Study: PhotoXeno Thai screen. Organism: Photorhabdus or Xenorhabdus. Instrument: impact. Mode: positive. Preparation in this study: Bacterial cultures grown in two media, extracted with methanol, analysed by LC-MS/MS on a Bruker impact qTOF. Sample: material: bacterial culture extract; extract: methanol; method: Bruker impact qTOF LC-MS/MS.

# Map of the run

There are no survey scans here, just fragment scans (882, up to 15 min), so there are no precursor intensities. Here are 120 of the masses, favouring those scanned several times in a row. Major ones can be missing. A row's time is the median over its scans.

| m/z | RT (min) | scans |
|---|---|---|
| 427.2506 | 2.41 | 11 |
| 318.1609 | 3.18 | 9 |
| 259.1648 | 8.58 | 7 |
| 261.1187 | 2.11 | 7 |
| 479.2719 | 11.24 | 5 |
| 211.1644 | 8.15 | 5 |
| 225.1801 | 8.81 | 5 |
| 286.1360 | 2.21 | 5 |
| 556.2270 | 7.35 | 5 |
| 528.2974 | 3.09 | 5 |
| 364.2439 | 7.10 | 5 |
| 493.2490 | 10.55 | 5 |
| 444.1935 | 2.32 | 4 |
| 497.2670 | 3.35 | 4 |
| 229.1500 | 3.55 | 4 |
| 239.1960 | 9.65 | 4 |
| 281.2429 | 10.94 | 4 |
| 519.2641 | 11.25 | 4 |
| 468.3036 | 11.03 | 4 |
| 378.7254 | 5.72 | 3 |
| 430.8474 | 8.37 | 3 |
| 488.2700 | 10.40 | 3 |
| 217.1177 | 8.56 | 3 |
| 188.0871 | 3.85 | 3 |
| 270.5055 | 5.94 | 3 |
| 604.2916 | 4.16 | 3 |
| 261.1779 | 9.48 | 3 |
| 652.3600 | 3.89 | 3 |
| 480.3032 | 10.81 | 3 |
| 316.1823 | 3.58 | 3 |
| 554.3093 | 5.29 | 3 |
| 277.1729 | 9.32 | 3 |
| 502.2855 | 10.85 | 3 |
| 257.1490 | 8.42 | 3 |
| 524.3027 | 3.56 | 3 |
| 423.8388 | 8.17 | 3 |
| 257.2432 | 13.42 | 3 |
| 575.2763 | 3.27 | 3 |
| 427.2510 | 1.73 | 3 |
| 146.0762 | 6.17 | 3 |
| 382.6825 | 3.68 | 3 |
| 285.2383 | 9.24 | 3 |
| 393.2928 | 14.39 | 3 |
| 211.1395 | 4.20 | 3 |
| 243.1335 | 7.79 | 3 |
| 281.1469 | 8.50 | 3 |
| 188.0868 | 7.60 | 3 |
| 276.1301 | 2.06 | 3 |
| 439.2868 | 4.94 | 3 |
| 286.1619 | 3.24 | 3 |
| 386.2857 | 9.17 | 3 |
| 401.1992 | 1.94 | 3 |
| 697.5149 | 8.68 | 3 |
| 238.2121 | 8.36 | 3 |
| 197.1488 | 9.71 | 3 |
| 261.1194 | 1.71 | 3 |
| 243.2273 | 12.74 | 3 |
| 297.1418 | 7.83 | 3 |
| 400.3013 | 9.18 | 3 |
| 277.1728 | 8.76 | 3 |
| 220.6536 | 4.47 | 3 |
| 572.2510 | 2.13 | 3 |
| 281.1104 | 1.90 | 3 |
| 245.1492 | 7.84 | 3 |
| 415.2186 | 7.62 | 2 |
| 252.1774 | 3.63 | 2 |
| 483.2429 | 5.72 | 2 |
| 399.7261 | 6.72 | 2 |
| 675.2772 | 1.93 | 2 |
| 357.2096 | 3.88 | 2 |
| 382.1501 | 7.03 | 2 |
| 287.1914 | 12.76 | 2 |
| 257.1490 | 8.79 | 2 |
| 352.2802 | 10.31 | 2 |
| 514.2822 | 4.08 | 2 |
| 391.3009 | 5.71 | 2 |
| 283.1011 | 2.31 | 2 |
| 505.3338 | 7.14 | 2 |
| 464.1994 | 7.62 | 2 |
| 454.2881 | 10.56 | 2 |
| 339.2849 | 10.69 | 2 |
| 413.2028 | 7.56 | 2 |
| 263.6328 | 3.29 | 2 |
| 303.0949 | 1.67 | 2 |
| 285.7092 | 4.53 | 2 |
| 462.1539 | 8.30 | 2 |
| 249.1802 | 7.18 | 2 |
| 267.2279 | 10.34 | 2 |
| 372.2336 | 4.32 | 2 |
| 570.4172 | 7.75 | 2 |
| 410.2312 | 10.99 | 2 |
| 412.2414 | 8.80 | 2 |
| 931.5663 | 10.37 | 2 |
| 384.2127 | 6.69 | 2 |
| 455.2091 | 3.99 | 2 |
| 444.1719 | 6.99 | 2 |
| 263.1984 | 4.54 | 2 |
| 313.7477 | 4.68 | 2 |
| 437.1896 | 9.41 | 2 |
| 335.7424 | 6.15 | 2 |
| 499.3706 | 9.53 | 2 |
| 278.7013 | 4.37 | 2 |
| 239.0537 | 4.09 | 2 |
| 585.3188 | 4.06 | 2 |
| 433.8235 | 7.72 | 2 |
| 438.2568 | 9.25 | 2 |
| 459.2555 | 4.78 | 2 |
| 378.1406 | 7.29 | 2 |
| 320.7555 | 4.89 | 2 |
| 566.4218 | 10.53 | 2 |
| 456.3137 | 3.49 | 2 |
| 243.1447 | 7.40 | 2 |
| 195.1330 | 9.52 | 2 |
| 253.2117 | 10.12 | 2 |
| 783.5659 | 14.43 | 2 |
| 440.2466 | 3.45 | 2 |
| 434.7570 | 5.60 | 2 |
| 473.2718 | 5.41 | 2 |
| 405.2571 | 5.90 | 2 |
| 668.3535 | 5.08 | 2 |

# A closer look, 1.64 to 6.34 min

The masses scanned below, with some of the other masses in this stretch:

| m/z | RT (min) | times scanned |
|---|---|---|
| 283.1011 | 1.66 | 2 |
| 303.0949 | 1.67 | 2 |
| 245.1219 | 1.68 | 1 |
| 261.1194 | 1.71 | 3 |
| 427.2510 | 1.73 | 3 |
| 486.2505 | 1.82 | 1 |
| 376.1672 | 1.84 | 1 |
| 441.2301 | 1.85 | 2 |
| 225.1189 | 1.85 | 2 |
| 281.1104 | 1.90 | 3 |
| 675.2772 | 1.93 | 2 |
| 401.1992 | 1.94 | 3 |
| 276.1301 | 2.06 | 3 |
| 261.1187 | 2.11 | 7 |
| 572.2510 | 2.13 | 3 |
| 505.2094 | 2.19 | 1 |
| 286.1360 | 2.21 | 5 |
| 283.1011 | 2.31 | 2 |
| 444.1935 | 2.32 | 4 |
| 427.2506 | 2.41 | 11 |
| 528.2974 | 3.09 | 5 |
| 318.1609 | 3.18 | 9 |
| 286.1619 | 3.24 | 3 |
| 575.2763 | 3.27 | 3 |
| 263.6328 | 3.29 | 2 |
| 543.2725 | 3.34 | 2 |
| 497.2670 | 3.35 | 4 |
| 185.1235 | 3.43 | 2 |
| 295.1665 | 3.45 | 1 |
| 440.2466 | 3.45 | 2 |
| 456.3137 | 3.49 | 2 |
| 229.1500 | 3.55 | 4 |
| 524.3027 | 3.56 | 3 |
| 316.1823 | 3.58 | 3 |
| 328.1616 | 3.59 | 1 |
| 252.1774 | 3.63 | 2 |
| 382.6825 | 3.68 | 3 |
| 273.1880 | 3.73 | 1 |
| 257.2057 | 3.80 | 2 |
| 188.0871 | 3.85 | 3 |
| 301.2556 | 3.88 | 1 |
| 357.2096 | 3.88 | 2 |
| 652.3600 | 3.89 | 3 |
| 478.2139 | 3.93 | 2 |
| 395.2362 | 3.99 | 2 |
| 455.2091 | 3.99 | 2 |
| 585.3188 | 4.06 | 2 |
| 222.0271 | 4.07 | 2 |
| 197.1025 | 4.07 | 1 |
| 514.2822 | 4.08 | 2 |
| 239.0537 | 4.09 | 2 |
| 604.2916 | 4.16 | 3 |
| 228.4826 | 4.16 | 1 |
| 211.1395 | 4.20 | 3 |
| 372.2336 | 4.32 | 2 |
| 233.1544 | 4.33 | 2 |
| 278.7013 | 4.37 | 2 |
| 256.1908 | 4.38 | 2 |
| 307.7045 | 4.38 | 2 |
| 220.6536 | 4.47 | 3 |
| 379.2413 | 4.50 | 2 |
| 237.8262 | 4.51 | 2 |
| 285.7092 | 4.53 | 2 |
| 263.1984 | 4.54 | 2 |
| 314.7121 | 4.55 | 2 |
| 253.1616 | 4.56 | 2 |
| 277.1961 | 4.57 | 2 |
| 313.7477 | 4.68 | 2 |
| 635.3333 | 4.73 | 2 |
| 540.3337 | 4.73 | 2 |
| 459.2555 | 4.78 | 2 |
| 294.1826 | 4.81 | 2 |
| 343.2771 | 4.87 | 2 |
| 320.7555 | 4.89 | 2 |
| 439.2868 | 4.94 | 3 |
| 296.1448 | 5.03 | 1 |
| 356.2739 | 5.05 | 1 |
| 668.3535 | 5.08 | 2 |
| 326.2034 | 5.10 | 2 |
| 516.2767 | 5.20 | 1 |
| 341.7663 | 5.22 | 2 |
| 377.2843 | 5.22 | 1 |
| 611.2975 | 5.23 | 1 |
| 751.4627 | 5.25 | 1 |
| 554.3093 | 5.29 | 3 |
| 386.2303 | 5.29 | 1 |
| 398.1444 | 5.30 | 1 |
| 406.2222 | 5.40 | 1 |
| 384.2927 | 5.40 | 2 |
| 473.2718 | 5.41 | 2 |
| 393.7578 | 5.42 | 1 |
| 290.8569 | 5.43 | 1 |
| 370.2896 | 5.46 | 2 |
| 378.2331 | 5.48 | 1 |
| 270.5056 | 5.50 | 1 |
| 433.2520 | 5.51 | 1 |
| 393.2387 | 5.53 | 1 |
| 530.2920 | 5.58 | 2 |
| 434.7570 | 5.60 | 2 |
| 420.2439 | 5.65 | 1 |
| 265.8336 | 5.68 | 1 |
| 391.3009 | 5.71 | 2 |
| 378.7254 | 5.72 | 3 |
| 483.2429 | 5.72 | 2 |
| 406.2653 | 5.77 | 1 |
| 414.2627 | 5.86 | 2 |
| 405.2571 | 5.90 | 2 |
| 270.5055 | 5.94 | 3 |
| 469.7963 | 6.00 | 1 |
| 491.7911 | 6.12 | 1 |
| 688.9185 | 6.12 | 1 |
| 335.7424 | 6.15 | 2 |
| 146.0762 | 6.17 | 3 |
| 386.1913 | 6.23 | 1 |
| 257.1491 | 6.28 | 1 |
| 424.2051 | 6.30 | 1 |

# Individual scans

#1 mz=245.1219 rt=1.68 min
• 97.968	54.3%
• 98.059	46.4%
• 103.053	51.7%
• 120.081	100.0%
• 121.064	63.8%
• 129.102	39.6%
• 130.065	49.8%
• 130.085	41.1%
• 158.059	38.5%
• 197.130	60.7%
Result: Formula: undetermined. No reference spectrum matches.

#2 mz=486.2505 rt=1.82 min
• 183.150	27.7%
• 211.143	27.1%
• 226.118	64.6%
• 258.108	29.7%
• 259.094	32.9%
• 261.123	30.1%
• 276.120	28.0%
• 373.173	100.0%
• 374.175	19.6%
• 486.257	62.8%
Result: C21H36N5O8+; most likely C21H35N5O8 as [M+H]+. No structure assigned. Likely class: Polypeptides.
Ranked candidates for C21H35N5O8 [M+H]+:
- CCC(C)C(N)C(=O)N1CCCC1C(=O)NC(CCC(N)=O)C(=O)NC(CCC(=O)O)C(=O)O (in silico) (7%)
- CC(C)CC(N)C(=O)N1CCCC1C(=O)NC(CCC(N)=O)C(=O)NC(CCC(=O)O)C(=O)O (in silico) (4%)
- other (89%)
Fragment ions:
- 486.257 = C21H36N5O8+ (precursor)
- 226.118 = C10H16N3O3+
- 211.143 = C11H19N2O2+
- 183.150 = C10H19N2O+

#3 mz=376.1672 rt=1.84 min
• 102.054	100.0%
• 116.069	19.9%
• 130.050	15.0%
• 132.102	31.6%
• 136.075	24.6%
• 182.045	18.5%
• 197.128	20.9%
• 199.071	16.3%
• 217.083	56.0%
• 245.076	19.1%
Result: C15H26N3O8+; most likely C15H25N3O8 as [M+H]+. No structure assigned. Likely class: Polypeptides.
Ranked candidates for C15H25N3O8 [M+H]+:
- Asp-Glu-Ile, CCC(C)C(NC(=O)C(CCC(=O)O)NC(=O)C(N)CC(=O)O)C(=O)O (7%)
- Asp-Glu-Leu, CC(C)CC(NC(=O)C(CCC(=O)O)NC(=O)C(N)CC(=O)O)C(=O)O (6%)
- other (87%)
Fragment ions:
- 245.076 = C9H13N2O6+ loss of C6H13NO2
- 199.071 = C8H11N2O4+ loss of C7H15NO4
- 197.128 = C10H17N2O2+ loss of C5H9NO6
- 182.045 = C8H8NO4+ loss of C7H18N2O4
- 136.075 = C8H10NO+
- 132.102 = C6H14NO2+
- 130.050 = C5H8NO3+
- 116.069 = C5H10NO2+
- 102.054 = C4H8NO2+

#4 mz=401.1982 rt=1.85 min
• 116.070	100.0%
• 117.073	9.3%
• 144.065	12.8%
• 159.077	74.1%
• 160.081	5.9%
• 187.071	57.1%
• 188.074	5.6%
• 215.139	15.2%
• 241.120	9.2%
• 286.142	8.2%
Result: C17H29N4O7+; most likely C17H28N4O7 as [M+H]+. No structure assigned. Likely class: Carboxylic acids and derivatives.
Fragment ions:
- 215.139 = C10H19N2O3+ loss of C7H10N2O4
- 187.071 = C7H11N2O4+
- 159.077 = C6H11N2O3+
- 144.065 = C6H10NO3+
- 116.070 = C5H10NO2+

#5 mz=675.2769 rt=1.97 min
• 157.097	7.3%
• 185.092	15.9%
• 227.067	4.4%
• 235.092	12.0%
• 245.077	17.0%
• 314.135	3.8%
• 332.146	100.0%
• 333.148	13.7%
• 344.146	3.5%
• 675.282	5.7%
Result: Ion formula C27H43N6O14+; adduct and structure open.
Fragment ions:
- 675.282 = C27H43N6O14+ (precursor)
- 185.092 = C8H13N2O3+
- 157.097 = C7H13N2O2+

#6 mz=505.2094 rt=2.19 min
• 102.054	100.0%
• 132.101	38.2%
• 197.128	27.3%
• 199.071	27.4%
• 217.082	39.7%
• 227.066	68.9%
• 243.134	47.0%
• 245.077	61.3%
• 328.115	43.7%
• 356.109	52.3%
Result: C20H33N4O11+; most likely C20H32N4O11 as [M+H]+. No structure assigned. Likely class: Polypeptides.
Fragment ions:
- 243.134 = C11H19N2O4+
- 227.066 = C9H11N2O5+
- 217.082 = C8H13N2O5+
- 199.071 = C8H11N2O4+
- 197.128 = C10H17N2O2+
- 132.101 = C6H14NO2+
- 102.054 = C4H8NO2+

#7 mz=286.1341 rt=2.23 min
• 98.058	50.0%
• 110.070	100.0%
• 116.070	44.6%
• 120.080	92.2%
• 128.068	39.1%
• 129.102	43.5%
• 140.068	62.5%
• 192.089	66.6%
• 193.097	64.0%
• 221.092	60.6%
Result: By mass alone: 116.070 C5H10NO2+. Formula: undetermined. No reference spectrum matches.

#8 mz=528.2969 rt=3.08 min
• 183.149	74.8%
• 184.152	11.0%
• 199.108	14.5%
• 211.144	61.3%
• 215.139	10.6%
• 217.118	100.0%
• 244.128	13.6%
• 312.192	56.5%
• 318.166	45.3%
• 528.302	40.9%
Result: C24H42N5O8+; most likely C24H41N5O8 as [M+H]+. No structure assigned.
Ranked candidates for C24H41N5O8 [M+H]+:
- CC(C)CC(NC(=O)C1CCCN1)C(=O)NC(C(=O)N1CCCC1C(=O)NC(C(=O)O)C(C)O)C(C)O (in silico) (13%)
- CCC(C)C(NC(=O)C1CCCN1)C(=O)NC(C(=O)N1CCCC1C(=O)NC(C(=O)O)C(C)O)C(C)O (in silico) (5%)
- other (82%)
Fragment ions:
- 528.302 = C24H42N5O8+ (precursor)
- 312.192 = C15H26N3O4+
- 244.128 = C10H18N3O4+
- 217.118 = C9H17N2O4+
- 215.139 = C10H19N2O3+
- 211.144 = C11H19N2O2+
- 199.108 = C9H15N2O3+
- 183.149 = C10H19N2O+

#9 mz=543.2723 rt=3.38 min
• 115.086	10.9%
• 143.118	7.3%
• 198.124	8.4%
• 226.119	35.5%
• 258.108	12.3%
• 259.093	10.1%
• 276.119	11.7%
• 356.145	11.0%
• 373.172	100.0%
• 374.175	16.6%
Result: C23H39N6O9+; most likely C23H38N6O9 as [M+H]+. No structure assigned.
Ranked candidates for C23H38N6O9 [M+H]+:
- CCC(C)C(NC(=O)CN)C(=O)N1CCCC1C(=O)NC(CCC(N)=O)C(=O)NC(CCC(=O)O)C(=O)O (in silico) (12%)
- CC(C)CC(NC(=O)CN)C(=O)N1CCCC1C(=O)NC(CCC(N)=O)C(=O)NC(CCC(=O)O)C(=O)O (in silico) (9%)
- other (79%)
Fragment ions:
- 143.118 = C7H15N2O+
- 115.086 = C5H11N2O+

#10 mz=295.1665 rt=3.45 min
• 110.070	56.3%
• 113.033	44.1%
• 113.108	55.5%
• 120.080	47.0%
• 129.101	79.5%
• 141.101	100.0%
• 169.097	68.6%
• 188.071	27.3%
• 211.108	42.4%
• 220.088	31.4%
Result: By mass alone: 113.108 C6H13N2+. Formula: undetermined. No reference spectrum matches.

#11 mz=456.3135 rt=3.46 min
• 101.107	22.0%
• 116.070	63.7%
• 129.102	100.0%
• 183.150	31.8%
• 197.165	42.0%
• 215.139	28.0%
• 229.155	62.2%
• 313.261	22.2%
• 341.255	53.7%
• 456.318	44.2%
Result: C22H42N5O5+; most likely C22H41N5O5 as [M+H]+. No structure assigned.
Fragment ions:
- 456.318 = C22H42N5O5+ (precursor)
- 341.255 = C17H33N4O3+ loss of C5H9NO2
- 215.139 = C10H19N2O3+
- 197.165 = C11H21N2O+
- 183.150 = C10H19N2O+
- 129.102 = C6H13N2O+
- 116.070 = C5H10NO2+
- 101.107 = C5H13N2+

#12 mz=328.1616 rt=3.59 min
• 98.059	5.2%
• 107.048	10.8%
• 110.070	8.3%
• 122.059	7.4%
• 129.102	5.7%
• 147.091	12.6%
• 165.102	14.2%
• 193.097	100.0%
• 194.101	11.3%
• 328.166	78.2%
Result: Tentative formulas, best first: C18H22N3O3+, score 0.09. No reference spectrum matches.

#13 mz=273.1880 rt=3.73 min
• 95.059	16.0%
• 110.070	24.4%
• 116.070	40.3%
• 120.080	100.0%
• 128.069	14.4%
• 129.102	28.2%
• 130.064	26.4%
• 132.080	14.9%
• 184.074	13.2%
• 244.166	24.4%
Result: By mass alone: 116.070 C5H10NO2+. Formula: undetermined. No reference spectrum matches.

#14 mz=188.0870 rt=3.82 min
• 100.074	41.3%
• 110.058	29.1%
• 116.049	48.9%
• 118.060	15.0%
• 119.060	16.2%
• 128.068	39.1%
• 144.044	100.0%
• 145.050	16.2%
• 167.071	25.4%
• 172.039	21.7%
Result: Formula: undetermined. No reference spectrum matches.

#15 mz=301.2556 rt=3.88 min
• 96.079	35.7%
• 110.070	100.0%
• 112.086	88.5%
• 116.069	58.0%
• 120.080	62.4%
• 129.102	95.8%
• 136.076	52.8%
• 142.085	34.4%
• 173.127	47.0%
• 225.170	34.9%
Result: By mass alone: 116.069 C5H10NO2+. Formula: undetermined. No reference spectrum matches.

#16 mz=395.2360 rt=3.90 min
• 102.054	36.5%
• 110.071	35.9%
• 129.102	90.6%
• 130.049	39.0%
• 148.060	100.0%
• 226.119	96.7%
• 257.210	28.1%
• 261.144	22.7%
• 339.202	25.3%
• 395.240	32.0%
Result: By mass alone: 102.054 C4H8NO2+. Formula: undetermined. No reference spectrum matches.

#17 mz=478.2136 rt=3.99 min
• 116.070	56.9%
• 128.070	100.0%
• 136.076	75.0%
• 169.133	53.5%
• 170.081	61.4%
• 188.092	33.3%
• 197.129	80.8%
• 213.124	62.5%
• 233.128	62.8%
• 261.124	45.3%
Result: By mass alone: 116.070 C5H10NO2+. Formula: undetermined. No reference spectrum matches.

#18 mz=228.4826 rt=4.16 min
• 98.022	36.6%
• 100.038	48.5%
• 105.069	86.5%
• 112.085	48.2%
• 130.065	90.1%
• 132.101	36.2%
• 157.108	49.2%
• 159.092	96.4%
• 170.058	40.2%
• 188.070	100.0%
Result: Formula: undetermined. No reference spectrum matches.

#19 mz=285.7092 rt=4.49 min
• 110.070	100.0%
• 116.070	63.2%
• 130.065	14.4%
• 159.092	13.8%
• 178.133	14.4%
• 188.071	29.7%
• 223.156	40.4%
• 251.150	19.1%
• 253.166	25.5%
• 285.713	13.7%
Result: Formula: undetermined. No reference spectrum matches.

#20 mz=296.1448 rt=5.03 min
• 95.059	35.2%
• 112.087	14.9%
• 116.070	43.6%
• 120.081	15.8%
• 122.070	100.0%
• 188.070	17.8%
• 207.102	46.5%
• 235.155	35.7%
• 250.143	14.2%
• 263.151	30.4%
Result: By mass alone: 116.070 C5H10NO2+. Formula: undetermined. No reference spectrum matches.

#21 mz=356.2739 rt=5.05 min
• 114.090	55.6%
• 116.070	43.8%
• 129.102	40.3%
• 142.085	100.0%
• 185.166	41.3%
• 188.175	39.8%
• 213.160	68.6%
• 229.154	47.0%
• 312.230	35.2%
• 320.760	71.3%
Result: By mass alone: 116.070 C5H10NO2+. Formula: undetermined. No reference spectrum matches.

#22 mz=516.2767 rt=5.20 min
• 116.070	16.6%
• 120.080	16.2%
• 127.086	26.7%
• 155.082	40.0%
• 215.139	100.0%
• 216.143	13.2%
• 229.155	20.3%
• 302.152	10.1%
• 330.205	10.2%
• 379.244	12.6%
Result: By mass alone: 116.070 C5H10NO2+. Formula: undetermined. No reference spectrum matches.

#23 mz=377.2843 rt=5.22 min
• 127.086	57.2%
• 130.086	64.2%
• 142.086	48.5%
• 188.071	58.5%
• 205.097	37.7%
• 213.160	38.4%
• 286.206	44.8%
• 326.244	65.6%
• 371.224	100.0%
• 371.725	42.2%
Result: Formula: undetermined. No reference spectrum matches.

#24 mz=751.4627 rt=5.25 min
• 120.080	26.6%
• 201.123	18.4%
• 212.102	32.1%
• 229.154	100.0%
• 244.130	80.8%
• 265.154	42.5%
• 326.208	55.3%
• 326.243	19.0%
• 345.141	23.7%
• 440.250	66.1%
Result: Formula: undetermined. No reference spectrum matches.

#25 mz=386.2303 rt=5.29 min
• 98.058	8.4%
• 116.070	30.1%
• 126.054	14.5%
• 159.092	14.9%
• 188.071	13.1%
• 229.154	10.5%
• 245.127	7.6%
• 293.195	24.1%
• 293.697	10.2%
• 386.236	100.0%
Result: By mass alone: 116.070 C5H10NO2+. Formula: undetermined. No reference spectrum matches.

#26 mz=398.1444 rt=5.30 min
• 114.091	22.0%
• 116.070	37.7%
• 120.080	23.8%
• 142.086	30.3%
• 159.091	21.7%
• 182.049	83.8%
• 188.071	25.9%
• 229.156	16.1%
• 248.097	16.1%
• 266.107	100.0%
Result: Tentatively 2-Methylthioribosyl-trans-zeatin, CSc1nc(NCC=C(C)CO)c2ncn(C3OC(CO)C(O)C3O)c2n1 (C16H23N5O5S, [M+H]+). This scan alone may not settle the call.
Ranked candidates for C16H23N5O5S [M+H]+:
- 2-Methylthioribosyl-trans-zeatin, CSc1nc(NCC=C(C)CO)c2ncn(C3OC(CO)C(O)C3O)c2n1 (58%)
- other (42%)
Fragment ions:
- 266.107 = C11H16N5OS+ loss of C5H8O4
- 188.071 = C11H10NO2+
- 159.091 = C10H11N2+
- 142.086 = C7H12NO2+
- 120.080 = C8H10N+
- 116.070 = C5H10NO2+
- 114.091 = C6H12NO+

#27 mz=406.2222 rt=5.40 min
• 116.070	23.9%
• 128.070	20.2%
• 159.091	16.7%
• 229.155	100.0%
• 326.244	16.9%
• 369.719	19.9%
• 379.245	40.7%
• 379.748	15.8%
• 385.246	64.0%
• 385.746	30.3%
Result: By mass alone: 116.070 C5H10NO2+. Formula: undetermined. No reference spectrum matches.

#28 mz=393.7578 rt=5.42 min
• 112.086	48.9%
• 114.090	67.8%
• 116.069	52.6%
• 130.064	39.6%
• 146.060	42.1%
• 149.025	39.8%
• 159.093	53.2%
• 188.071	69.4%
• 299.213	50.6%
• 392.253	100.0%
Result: By mass alone: 116.069 C5H10NO2+. Formula: undetermined. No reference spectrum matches.

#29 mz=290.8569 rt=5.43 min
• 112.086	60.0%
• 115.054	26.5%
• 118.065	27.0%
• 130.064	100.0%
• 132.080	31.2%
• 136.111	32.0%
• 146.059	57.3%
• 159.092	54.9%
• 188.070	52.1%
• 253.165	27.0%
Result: Formula: undetermined. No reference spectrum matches.

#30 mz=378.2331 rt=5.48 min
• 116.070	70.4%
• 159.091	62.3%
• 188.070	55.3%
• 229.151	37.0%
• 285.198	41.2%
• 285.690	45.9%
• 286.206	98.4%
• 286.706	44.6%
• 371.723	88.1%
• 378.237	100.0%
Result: C20H32N3O4+; most likely C20H31N3O4 as [M+H]+. No structure assigned. This scan alone may not settle the call.
Ranked candidates for C20H31N3O4 [M+H]+:
- CCCCC(=O)NC(Cc1ccccc1)C(=O)NC(CCCCN)C(=O)O (in silico) (6%)
- CC(C)CC(=O)NC(Cc1ccccc1)C(=O)NC(CCCCN)C(=O)O (in silico) (5%)
- other (89%)
Fragment ions:
- 378.237 = C20H32N3O4+ (precursor)
- 285.198 = C18H25N2O+ loss of C2H7NO3
- 229.151 = C11H21N2O3+ loss of C9H11NO
- 188.070 = C11H10NO2+ loss of C9H22N2O2
- 159.091 = C10H11N2+
- 116.070 = C5H10NO2+

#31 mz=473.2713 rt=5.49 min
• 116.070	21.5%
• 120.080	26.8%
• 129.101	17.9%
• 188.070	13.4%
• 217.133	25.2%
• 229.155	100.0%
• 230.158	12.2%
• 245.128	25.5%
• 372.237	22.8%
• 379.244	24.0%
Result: C25H37N4O5+; most likely C25H36N4O5 as [M+H]+. No structure assigned. Likely class: Polypeptides. This scan alone may not settle the call.
Ranked candidates for C25H36N4O5 [M+H]+:
- CCC(C)C(NC(=O)C1CCCN1C(=O)C(Cc1ccccc1)NC(=O)C1CCCN1)C(=O)O (in silico) (17%)
- CC(C)CC(NC(=O)C1CCCN1C(=O)C(Cc1ccccc1)NC(=O)C1CCCN1)C(=O)O (in silico) (3%)
- other (80%)
Fragment ions:
- 245.128 = C14H17N2O2+
- 217.133 = C13H17N2O+
- 188.070 = C11H10NO2+
- 129.101 = C6H13N2O+
- 120.080 = C8H10N+
- 116.070 = C5H10NO2+

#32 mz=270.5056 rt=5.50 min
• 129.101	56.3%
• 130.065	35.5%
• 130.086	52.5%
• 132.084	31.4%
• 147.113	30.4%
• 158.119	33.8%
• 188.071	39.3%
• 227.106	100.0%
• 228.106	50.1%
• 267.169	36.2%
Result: Formula: undetermined. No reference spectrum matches.

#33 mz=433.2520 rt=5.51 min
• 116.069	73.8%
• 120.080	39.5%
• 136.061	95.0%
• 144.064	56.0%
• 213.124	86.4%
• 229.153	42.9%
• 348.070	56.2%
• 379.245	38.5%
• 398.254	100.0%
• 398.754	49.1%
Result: By mass alone: 116.069 C5H10NO2+. Formula: undetermined. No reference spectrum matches.

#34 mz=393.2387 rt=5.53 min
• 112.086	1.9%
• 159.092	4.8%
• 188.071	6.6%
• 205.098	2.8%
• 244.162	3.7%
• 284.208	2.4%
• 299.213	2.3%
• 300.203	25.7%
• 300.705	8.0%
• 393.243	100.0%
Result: Formula: undetermined. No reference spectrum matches.

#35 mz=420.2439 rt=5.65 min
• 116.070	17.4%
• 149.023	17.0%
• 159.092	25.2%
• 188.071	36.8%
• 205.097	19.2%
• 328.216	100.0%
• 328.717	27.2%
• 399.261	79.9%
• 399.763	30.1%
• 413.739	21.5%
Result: By mass alone: 116.070 C5H10NO2+. Formula: undetermined. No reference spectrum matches.

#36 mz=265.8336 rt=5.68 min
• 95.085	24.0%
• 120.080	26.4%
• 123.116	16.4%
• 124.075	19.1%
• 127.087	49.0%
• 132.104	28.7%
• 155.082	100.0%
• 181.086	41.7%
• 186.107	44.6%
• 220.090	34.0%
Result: Formula: undetermined. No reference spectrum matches.

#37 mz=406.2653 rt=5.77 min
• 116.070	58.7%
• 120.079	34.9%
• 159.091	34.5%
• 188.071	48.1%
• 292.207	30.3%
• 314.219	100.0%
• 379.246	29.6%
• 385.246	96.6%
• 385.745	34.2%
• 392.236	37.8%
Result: By mass alone: 116.070 C5H10NO2+. Formula: undetermined. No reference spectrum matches.

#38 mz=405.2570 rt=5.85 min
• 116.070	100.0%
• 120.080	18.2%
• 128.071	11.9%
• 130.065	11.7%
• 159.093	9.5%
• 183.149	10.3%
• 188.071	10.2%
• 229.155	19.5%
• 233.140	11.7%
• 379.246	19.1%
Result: By mass alone: 116.070 C5H10NO2+. Tentative formulas, best first: C19H37N2O7+, score 0.17. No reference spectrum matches.

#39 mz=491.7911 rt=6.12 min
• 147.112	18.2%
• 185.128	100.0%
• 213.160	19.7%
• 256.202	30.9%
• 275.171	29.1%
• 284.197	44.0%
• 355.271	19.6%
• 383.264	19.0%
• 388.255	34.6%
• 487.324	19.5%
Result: Formula: undetermined. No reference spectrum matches.

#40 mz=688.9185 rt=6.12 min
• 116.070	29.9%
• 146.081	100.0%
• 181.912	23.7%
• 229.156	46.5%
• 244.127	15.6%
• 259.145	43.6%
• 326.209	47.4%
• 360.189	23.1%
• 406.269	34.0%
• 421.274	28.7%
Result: By mass alone: 116.070 C5H10NO2+. Formula: undetermined. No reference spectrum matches.

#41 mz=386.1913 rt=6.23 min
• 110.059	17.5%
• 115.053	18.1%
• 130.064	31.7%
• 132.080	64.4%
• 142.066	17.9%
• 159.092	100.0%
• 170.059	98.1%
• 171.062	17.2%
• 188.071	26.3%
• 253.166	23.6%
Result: Formula: undetermined. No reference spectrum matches.

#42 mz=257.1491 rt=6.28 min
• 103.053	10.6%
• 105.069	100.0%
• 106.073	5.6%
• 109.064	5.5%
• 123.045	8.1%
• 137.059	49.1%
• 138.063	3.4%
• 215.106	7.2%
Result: Tentative formulas, best first: C17H21O2+, score 0.31; C12H21N2O4+, score 0.15. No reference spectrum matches.

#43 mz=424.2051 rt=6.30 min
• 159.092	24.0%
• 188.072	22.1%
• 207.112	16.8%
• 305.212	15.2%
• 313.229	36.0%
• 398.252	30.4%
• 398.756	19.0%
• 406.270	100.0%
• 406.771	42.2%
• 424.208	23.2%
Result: Formula: undetermined. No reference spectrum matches.

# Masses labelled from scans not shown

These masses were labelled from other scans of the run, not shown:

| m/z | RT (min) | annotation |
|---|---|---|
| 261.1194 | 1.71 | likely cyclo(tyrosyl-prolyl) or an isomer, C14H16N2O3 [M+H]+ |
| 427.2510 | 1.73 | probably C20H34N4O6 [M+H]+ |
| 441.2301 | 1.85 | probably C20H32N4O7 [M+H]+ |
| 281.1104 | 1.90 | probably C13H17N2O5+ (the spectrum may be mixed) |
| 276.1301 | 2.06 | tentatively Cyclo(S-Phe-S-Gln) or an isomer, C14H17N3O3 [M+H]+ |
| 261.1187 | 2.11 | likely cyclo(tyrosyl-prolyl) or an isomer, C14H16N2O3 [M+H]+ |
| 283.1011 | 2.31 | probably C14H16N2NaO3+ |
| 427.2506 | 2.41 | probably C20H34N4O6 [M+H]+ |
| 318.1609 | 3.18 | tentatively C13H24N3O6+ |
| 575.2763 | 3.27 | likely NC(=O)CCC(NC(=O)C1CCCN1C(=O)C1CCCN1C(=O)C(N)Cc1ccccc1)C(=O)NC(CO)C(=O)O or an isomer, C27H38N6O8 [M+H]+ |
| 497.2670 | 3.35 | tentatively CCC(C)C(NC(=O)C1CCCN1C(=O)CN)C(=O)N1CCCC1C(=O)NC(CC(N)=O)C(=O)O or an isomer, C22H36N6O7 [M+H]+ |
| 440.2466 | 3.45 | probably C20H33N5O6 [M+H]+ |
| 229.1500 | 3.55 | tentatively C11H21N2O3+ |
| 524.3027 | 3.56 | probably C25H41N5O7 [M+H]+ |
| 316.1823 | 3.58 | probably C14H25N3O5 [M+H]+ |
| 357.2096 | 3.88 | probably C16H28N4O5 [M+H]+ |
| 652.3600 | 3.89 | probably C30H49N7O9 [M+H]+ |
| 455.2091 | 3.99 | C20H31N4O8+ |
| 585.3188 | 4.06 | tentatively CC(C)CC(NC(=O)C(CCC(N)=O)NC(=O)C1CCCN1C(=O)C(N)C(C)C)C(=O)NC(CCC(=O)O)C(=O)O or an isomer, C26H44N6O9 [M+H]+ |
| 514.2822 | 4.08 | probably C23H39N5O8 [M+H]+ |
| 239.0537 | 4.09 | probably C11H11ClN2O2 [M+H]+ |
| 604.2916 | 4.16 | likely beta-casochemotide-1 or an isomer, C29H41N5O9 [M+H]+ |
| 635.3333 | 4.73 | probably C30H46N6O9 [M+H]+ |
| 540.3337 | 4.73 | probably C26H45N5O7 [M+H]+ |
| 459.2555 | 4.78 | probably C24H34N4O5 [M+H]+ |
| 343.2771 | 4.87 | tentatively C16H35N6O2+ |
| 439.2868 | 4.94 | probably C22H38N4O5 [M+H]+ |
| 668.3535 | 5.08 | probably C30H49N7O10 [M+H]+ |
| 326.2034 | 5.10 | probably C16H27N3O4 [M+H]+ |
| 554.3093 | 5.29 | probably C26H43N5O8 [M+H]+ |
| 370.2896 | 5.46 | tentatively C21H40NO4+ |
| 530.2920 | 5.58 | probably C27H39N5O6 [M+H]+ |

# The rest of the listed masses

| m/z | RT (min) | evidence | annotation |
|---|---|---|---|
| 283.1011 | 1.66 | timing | probably [M+Na]+ of the molecule that gives 261.1194 (likely cyclo(tyrosyl-prolyl) or an isomer) |
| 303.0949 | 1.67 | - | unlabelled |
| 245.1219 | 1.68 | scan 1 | unlabelled |
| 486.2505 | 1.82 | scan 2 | probably C21H35N5O8 [M+H]+ |
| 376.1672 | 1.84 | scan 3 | probably C15H25N3O8 [M+H]+ |
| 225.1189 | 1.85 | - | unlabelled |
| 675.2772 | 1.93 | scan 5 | C27H43N6O14+ |
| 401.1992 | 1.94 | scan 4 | probably C17H28N4O7 [M+H]+ |
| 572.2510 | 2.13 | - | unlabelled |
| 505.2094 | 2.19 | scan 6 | probably C20H32N4O11 [M+H]+ |
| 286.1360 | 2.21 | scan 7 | unlabelled |
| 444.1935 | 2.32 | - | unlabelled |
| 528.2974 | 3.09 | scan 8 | probably C24H41N5O8 [M+H]+ |
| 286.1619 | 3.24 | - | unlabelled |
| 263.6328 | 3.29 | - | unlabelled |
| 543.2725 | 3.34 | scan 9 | probably C23H38N6O9 [M+H]+ |
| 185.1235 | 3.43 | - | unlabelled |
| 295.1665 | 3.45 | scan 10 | unlabelled |
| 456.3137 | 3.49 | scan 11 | probably C22H41N5O5 [M+H]+ |
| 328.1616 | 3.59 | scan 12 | unlabelled |
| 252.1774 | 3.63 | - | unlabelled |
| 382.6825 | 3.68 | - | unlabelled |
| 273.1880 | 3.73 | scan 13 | unlabelled |
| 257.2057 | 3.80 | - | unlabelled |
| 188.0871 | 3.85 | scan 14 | unlabelled |
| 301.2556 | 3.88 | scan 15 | unlabelled |
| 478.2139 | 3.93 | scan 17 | unlabelled |
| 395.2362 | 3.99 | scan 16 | unlabelled |
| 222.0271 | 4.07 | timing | probably [M+H-NH3]+ of the molecule that gives 239.0537 (C11H11ClN2O2) |
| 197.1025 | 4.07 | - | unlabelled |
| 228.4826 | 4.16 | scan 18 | unlabelled |
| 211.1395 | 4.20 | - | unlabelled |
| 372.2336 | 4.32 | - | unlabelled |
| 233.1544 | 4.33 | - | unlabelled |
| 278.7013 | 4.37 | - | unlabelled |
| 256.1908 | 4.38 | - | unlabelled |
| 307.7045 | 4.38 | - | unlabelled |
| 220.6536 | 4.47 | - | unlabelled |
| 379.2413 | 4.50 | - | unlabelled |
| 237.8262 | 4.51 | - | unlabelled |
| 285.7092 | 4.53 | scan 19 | unlabelled |
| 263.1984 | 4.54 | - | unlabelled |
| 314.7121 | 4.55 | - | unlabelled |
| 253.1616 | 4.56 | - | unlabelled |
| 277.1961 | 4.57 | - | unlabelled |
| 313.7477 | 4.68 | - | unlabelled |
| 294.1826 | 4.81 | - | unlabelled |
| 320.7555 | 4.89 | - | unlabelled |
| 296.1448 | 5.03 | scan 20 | unlabelled |
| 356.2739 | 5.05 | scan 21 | unlabelled |
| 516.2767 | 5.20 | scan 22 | unlabelled |
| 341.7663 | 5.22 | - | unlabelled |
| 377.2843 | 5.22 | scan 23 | unlabelled |
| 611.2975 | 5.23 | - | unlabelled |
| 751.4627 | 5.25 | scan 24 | unlabelled |
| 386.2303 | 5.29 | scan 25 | unlabelled |
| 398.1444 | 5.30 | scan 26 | tentatively 2-Methylthioribosyl-trans-zeatin, C16H23N5O5S [M+H]+ |
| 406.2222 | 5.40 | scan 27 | unlabelled |
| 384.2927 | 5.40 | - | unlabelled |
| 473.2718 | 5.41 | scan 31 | probably C25H36N4O5 [M+H]+ |
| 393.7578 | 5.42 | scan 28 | unlabelled |
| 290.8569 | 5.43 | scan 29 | unlabelled |
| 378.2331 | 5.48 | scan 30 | probably C20H31N3O4 [M+H]+ |
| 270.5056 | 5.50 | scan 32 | unlabelled |
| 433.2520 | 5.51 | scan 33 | unlabelled |
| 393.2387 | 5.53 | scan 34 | unlabelled |
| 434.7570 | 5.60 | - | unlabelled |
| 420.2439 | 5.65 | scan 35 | unlabelled |
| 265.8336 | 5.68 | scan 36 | unlabelled |
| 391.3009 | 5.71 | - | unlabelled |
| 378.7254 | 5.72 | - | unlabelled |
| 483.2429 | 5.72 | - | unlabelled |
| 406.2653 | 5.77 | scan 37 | unlabelled |
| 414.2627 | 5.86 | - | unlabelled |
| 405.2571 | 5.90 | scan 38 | unlabelled |
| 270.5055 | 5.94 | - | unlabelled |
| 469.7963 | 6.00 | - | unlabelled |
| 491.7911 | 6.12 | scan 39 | unlabelled |
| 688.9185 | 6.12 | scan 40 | unlabelled |
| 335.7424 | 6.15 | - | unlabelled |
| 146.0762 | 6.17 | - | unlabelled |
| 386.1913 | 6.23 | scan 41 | unlabelled |
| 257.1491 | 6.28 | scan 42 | unlabelled |
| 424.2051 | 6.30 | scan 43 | unlabelled |

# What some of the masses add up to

- At 1.71 min, 2 masses probably come from one molecule, likely cyclo(tyrosyl-prolyl) or an isomer (C14H16N2O3): 261.1194 [M+H]+ and 283.1011 [M+Na]+.
- At 4.09 min, 2 masses probably come from one molecule, C11H11ClN2O2: 239.0537 [M+H]+ and 222.0271 [M+H-NH3]+.